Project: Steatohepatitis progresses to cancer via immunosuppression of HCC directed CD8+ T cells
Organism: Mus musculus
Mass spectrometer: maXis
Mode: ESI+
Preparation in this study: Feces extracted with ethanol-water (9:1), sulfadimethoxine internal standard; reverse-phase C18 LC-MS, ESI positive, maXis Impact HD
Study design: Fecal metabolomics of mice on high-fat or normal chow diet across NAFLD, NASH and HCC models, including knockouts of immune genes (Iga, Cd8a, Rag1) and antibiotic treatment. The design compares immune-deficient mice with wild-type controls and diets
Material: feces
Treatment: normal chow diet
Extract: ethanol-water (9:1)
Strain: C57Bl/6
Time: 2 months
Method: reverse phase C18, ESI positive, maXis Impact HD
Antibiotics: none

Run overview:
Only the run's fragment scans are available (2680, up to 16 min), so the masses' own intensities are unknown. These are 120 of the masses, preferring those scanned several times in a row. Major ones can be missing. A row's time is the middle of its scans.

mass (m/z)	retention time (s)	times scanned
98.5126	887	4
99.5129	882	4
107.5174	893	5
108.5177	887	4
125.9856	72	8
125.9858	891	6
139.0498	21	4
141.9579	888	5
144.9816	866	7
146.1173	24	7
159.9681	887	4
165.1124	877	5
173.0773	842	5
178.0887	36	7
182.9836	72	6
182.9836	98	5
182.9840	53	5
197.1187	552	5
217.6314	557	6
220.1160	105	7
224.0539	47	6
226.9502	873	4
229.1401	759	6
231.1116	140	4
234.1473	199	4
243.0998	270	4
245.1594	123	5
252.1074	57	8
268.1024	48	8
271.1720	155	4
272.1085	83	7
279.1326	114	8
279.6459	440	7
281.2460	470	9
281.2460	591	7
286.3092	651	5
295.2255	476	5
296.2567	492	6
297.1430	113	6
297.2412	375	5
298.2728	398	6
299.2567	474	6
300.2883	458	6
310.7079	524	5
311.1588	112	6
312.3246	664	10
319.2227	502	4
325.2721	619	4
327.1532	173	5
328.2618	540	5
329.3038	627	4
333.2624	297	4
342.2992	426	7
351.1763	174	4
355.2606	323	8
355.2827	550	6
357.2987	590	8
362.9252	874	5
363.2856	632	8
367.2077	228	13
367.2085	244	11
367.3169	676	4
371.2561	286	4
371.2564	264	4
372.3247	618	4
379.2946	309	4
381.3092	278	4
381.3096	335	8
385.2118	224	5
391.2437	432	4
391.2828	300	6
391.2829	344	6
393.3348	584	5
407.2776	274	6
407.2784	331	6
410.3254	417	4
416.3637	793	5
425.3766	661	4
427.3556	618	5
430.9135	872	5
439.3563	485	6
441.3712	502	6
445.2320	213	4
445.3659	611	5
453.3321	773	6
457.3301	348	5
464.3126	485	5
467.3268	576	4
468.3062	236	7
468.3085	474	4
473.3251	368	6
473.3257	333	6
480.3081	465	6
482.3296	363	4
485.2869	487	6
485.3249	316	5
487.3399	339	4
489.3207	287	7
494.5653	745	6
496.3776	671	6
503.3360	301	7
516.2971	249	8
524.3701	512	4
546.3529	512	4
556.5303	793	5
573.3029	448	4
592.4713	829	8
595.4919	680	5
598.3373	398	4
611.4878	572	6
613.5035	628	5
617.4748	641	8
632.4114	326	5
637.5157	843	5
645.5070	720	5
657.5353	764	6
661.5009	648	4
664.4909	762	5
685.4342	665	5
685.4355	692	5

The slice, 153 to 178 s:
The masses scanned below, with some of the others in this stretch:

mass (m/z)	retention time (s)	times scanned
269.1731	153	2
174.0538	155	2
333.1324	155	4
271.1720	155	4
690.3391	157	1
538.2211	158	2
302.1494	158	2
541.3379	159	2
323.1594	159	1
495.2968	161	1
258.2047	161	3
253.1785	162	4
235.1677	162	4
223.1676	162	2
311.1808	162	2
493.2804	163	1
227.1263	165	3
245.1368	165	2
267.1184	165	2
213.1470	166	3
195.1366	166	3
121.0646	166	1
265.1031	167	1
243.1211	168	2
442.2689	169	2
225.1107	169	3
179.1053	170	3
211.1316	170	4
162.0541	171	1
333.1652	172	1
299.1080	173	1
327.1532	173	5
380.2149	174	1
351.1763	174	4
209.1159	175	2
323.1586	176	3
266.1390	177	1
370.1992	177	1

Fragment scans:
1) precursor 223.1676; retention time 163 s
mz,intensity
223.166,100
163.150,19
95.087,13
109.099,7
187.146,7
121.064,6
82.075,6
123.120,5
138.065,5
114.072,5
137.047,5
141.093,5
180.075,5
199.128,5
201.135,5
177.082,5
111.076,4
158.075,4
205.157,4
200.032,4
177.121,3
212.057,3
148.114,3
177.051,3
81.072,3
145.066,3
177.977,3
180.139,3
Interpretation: The ion is C14H23O2+. A better scan would help confirm this.

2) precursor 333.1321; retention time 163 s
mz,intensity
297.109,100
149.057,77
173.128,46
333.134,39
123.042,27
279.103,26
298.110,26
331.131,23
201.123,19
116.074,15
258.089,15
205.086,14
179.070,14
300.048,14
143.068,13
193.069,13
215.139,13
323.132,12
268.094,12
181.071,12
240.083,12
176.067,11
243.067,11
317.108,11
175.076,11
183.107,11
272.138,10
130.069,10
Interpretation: Ion formula probably C18H21O6+. (p = 0.67).
Peaks:
- 333.134 C18H21O6+ (precursor)
- 297.109 C18H17O4+
- 279.103 C18H15O3+
- 243.067 C14H11O4+
- 205.086 C12H13O3+
- 193.069 C7H13O6+
- 181.071 C6H13O6+
- 179.070 C10H11O3+
- 175.076 C11H11O2+
- 149.057 C9H9O2+
- 123.042 C7H7O2+

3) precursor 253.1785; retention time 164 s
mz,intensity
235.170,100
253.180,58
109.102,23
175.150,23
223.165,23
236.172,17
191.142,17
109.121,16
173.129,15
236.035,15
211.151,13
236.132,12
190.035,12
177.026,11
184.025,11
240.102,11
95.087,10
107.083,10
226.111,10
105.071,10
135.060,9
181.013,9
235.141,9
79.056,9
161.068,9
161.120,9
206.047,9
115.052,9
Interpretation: The ion is C15H25O3+.

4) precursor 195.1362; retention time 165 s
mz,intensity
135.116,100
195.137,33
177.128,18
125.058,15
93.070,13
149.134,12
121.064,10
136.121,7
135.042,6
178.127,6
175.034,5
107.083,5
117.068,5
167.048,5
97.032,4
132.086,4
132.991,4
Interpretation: C12H19O2+; most likely C12H18O2 as [M+H]+. No structure assigned. A better scan would help confirm this. (p = 0.79).
Chance of each structure for C12H18O2 [M+H]+:
- C=C(C)C1CC=C(C)C(OC(C)=O)C1: 0.18
- Pinocarvyl acetate, trans-, C=C1C(OC(C)=O)CC2CC1C2(C)C: 0.05
- 2-(3-methyl-1-bicyclo[3.3.1]non-4-enyl)acetic acid, CC1C=C2CCCC(CC(=O)O)(C2)C1: 0.03
- not listed: 0.74
Peaks:
- 195.137 C12H19O2+ (precursor)
- 177.128 C12H17O+
- 135.116 C10H15+
- 125.058 C7H9O2+
- 121.064 C8H9O+
- 117.068 C9H9+
- 93.070 C7H9+

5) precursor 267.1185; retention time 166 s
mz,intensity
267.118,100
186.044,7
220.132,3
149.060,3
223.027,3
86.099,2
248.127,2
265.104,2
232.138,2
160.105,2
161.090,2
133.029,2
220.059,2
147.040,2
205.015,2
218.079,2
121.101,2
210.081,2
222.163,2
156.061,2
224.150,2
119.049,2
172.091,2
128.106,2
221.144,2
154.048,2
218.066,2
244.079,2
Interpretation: The ion is C12H20NaO5+. Another ion of the same compound would help confirm this.

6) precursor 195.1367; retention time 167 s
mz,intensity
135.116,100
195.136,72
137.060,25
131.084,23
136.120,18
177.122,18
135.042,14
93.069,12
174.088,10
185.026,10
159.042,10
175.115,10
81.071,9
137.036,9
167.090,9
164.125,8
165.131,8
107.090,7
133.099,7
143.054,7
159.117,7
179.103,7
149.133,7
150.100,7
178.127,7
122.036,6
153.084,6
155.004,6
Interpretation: C12H19O2+; most likely C12H18O2 as [M+H]+. No structure assigned. (p = 0.90).
Chance of each structure for C12H18O2 [M+H]+:
- C=C(C)C1CC=C(C)C(OC(C)=O)C1: 0.13
- 3,4,4a,5,6,7,7a,8,9,10-decahydrocyclopenta[i]chromen-2-one, O=C1CCC2CCCC3CCCC32O1: 0.06
- p-Mentha-1(7),5-dien-2-ol acetate, C=C1C=CC(C(C)C)CC1OC(C)=O: 0.06
- not listed: 0.75
Peaks:
- 195.136 C12H19O2+ (precursor)
- 159.117 C12H15+
- 149.133 C11H17+
- 137.060 C8H9O2+
- 135.116 C10H15+
- 133.099 C10H13+
- 131.084 C10H11+
- 93.069 C7H9+

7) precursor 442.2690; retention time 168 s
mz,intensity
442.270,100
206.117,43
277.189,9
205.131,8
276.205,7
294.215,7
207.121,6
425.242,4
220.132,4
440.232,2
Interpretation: C25H36N3O4+; most likely C25H35N3O4 as [M+H]+. No structure assigned. (p = 0.86). Likely class: Phenols.
Chance of each structure for C25H35N3O4 [M+H]+:
- NCCCCN(CCCNC(=O)CCc1ccc(O)cc1)C(=O)CCc1ccc(O)cc1 (in silico): 0.11
- O=C(CCc1ccc(O)cc1)NCCCCNCCCNC(=O)CCc1ccc(O)cc1 (in silico): 0.05
- not listed: 0.84
Peaks:
- 442.270 C25H36N3O4+ (precursor)
- 425.242 C25H33N2O4+
- 294.215 C16H28N3O2+
- 277.189 C16H25N2O2+
- 276.205 C16H26N3O+
- 220.132 C13H18NO2+
- 206.117 C12H16NO2+
- 205.131 C12H17N2O+

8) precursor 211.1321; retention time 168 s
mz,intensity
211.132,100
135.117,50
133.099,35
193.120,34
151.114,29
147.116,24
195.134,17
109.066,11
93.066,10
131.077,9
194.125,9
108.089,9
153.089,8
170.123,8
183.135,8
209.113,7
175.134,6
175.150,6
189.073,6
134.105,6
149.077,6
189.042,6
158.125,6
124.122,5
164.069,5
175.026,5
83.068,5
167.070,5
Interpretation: The ion is C12H19O3+.

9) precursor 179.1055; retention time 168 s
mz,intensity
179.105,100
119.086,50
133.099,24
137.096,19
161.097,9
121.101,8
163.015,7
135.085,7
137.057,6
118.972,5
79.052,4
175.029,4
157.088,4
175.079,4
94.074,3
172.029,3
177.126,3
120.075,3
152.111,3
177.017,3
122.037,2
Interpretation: C11H15O2+; most likely C11H14O2 as [M+H]+. No structure assigned. (p = 0.89).
Peaks:
- 179.105 C11H15O2+ (precursor)
- 161.097 C11H13O+
- 137.096 C9H13O+
- 133.099 C10H13+
- 121.101 C9H13+
- 119.086 C9H11+
- 79.052 C6H7+

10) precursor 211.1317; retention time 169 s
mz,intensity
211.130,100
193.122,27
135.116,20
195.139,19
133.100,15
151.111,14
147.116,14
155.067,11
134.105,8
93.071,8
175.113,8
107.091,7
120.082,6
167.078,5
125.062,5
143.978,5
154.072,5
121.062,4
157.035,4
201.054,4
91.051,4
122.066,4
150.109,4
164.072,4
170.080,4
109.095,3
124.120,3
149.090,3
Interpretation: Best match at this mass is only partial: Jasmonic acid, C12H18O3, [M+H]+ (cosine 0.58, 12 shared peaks). Formula candidates: C12H19O3+, score 0.92. Under C12H19O3+: assigned product ions: 193.122 C12H17O2+, 151.111 C10H15O+, 147.116 C11H15+, 135.116 C10H15+, 133.100 C10H13+, 121.062 C8H9O+. Mass differences fit H2O to 193.122, C2H4O2 to 151.111, CH2O2 + H2O to 147.116.

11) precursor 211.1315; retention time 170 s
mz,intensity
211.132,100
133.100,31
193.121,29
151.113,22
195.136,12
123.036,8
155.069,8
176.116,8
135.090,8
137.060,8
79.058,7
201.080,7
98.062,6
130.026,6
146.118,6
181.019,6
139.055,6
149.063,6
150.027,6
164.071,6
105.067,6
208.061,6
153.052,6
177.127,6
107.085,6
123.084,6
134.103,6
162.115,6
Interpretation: The ion is C12H19O3+.

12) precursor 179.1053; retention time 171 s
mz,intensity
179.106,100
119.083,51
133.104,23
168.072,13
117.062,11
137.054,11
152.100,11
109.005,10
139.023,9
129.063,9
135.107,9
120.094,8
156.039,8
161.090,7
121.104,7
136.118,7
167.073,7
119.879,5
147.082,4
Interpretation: C11H15O2+; most likely C11H14O2 as [M+H]+. No structure assigned.

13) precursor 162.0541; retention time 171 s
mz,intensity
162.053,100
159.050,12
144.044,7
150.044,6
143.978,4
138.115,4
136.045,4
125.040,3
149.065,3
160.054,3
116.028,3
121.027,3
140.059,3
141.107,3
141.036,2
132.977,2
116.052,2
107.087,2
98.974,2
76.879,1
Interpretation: Ion formula probably C9H8NO2+.

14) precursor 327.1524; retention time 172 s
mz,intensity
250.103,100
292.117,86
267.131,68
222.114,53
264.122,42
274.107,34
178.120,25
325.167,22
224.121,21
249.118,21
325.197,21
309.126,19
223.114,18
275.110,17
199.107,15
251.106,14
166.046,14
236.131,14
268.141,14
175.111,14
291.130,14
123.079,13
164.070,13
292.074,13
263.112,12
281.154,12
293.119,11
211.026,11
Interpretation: Ion formula probably C15H23N2O6+. (p = 0.52).
Peaks:
- 292.117 C15H18NO5+
- 291.130 C15H19N2O4+
- 274.107 C15H16NO4+
- 267.131 C13H19N2O4+
- 264.122 C14H18NO4+
- 222.114 C12H16NO3+
- 199.107 C9H15N2O3+
- 178.120 C11H16NO+
- 175.111 C12H15O+
- 164.070 C9H10NO2+
- 123.079 C8H11O+

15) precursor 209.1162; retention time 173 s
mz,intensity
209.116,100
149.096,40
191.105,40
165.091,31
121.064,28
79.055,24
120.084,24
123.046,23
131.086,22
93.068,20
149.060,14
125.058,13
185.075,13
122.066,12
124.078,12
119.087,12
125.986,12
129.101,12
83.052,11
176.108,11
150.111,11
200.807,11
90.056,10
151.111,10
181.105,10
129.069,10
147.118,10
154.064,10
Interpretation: Mass differences fit H2O to 191.105, C2H4O2 to 149.096. Low-mass fragments fit 90.056 C3H8NO2+, 79.055 C6H7+.

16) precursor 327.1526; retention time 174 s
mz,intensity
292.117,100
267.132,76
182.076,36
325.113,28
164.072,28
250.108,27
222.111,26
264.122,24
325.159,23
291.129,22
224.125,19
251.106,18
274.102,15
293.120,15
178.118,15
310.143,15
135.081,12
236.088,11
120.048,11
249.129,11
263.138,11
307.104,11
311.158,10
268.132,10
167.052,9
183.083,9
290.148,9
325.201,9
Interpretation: The ion is C15H23N2O6+. A better scan would help confirm this. (p = 0.97).
Peaks:
- 292.117 C15H18NO5+
- 291.129 C15H19N2O4+
- 267.132 C13H19N2O4+
- 264.122 C14H18NO4+
- 263.138 C14H19N2O3+
- 250.108 C13H16NO4+
- 249.129 C11H21O6+
- 224.125 C12H18NO3+
- 222.111 C12H16NO3+
- 183.083 C6H15O6+
- 135.081 C9H11O+

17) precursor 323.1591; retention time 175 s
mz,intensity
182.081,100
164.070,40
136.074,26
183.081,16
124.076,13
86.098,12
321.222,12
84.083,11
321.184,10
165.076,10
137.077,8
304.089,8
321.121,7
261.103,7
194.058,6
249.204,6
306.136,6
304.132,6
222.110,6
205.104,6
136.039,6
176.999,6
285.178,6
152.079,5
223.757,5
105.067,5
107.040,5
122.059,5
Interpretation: Ion formula probably C16H23N2O5+. (p = 0.56).
Peaks:
- 222.110 C12H16NO3+
- 205.104 C9H17O5+
- 194.058 C13H8NO+
- 182.081 C9H12NO3+
- 164.070 C9H10NO2+
- 136.074 C8H10NO+
- 136.039 C7H6NO2+
- 124.076 C7H10NO+
- 122.059 C7H8NO+

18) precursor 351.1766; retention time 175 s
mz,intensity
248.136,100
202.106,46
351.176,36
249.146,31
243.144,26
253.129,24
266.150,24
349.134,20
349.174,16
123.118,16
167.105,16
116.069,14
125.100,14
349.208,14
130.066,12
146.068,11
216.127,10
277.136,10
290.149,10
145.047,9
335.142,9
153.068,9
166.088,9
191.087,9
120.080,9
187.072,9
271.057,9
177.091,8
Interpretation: Low-mass fragments fit 123.118 C9H15+, 116.069 C5H10NO2+.

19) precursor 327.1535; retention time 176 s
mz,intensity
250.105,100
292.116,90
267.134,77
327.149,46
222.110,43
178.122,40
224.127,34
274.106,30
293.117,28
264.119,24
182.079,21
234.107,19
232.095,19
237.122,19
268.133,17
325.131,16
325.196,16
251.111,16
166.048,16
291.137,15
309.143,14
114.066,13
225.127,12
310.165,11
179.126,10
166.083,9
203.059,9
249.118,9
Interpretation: Ion formula probably C15H23N2O6+. (p = 0.52).
Peaks:
- 309.143 C15H21N2O5+
- 292.116 C15H18NO5+
- 274.106 C15H16NO4+
- 267.134 C13H19N2O4+
- 250.105 C13H16NO4+
- 237.122 C12H17N2O3+
- 232.095 C13H14NO3+
- 224.127 C12H18NO3+
- 222.110 C12H16NO3+
- 182.079 C9H12NO3+
- 178.122 C11H16NO+
- 166.048 C8H8NO3+

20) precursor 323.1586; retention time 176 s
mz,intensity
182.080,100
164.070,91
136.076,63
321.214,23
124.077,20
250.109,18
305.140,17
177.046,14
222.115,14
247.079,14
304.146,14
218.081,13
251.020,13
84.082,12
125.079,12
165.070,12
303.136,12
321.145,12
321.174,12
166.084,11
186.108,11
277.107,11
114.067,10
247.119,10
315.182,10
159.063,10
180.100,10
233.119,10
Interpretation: Ion formula probably C16H23N2O5+. A better scan would help confirm this. (p = 0.88).
Peaks:
- 277.107 C15H17O5+
- 233.119 C14H17O3+
- 218.081 C12H12NO3+
- 182.080 C9H12NO3+
- 180.100 C10H14NO2+
- 166.084 C9H12NO2+
- 165.070 C13H9+
- 164.070 C9H10NO2+
- 159.063 C7H11O4+
- 136.076 C8H10NO+
- 124.077 C7H10NO+

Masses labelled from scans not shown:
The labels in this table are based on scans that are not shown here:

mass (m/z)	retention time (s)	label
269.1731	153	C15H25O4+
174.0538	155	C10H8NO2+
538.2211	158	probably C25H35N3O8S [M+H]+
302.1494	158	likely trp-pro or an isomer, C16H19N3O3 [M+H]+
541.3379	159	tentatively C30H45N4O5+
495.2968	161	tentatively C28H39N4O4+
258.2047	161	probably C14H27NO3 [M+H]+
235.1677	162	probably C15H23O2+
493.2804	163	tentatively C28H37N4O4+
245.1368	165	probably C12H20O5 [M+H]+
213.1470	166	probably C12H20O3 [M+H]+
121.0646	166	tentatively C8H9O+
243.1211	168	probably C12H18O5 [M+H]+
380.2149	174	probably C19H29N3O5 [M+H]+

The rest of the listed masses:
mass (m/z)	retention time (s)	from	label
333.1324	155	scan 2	tentatively C18H21O6+
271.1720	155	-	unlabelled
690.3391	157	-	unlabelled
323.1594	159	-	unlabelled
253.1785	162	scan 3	probably C15H25O3+
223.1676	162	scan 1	probably C14H23O2+
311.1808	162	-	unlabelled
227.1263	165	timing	probably [M+H-H2O]+ of the molecule that gives 245.1368 (C12H20O5)
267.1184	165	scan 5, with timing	probably [M+Na]+ of the molecule that gives 245.1368 (C12H20O5)
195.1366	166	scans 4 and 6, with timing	probably [M+H-H2O]+ of the molecule that gives 213.1470 (C12H20O3)
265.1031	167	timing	probably [M+Na]+ of the molecule that gives 243.1211 (C12H18O5)
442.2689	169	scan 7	probably C25H35N3O4 [M+H]+
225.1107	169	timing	probably [M+H-H2O]+ of the molecule that gives 243.1211 (C12H18O5)
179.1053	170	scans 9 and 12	probably C11H14O2 [M+H]+
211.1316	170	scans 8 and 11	probably C12H19O3+
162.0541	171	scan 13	tentatively C9H8NO2+
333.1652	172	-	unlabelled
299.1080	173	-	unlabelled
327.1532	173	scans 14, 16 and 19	tentatively C15H23N2O6+
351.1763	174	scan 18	unlabelled
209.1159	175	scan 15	unlabelled
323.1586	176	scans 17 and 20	tentatively C16H23N2O5+
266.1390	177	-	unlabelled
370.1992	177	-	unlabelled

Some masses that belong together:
- At 165 s, 3 masses probably come from one molecule, C12H20O5: 245.1368 [M+H]+, 267.1184 [M+Na]+ and 227.1263 [M+H-H2O]+.
- At 166 s, 2 masses probably come from one molecule, C12H20O3: 213.1470 [M+H]+ and 195.1366 [M+H-H2O]+.
- At 168 s, 3 masses probably come from one molecule, C12H18O5: 243.1211 [M+H]+, 265.1031 [M+Na]+ and 225.1107 [M+H-H2O]+.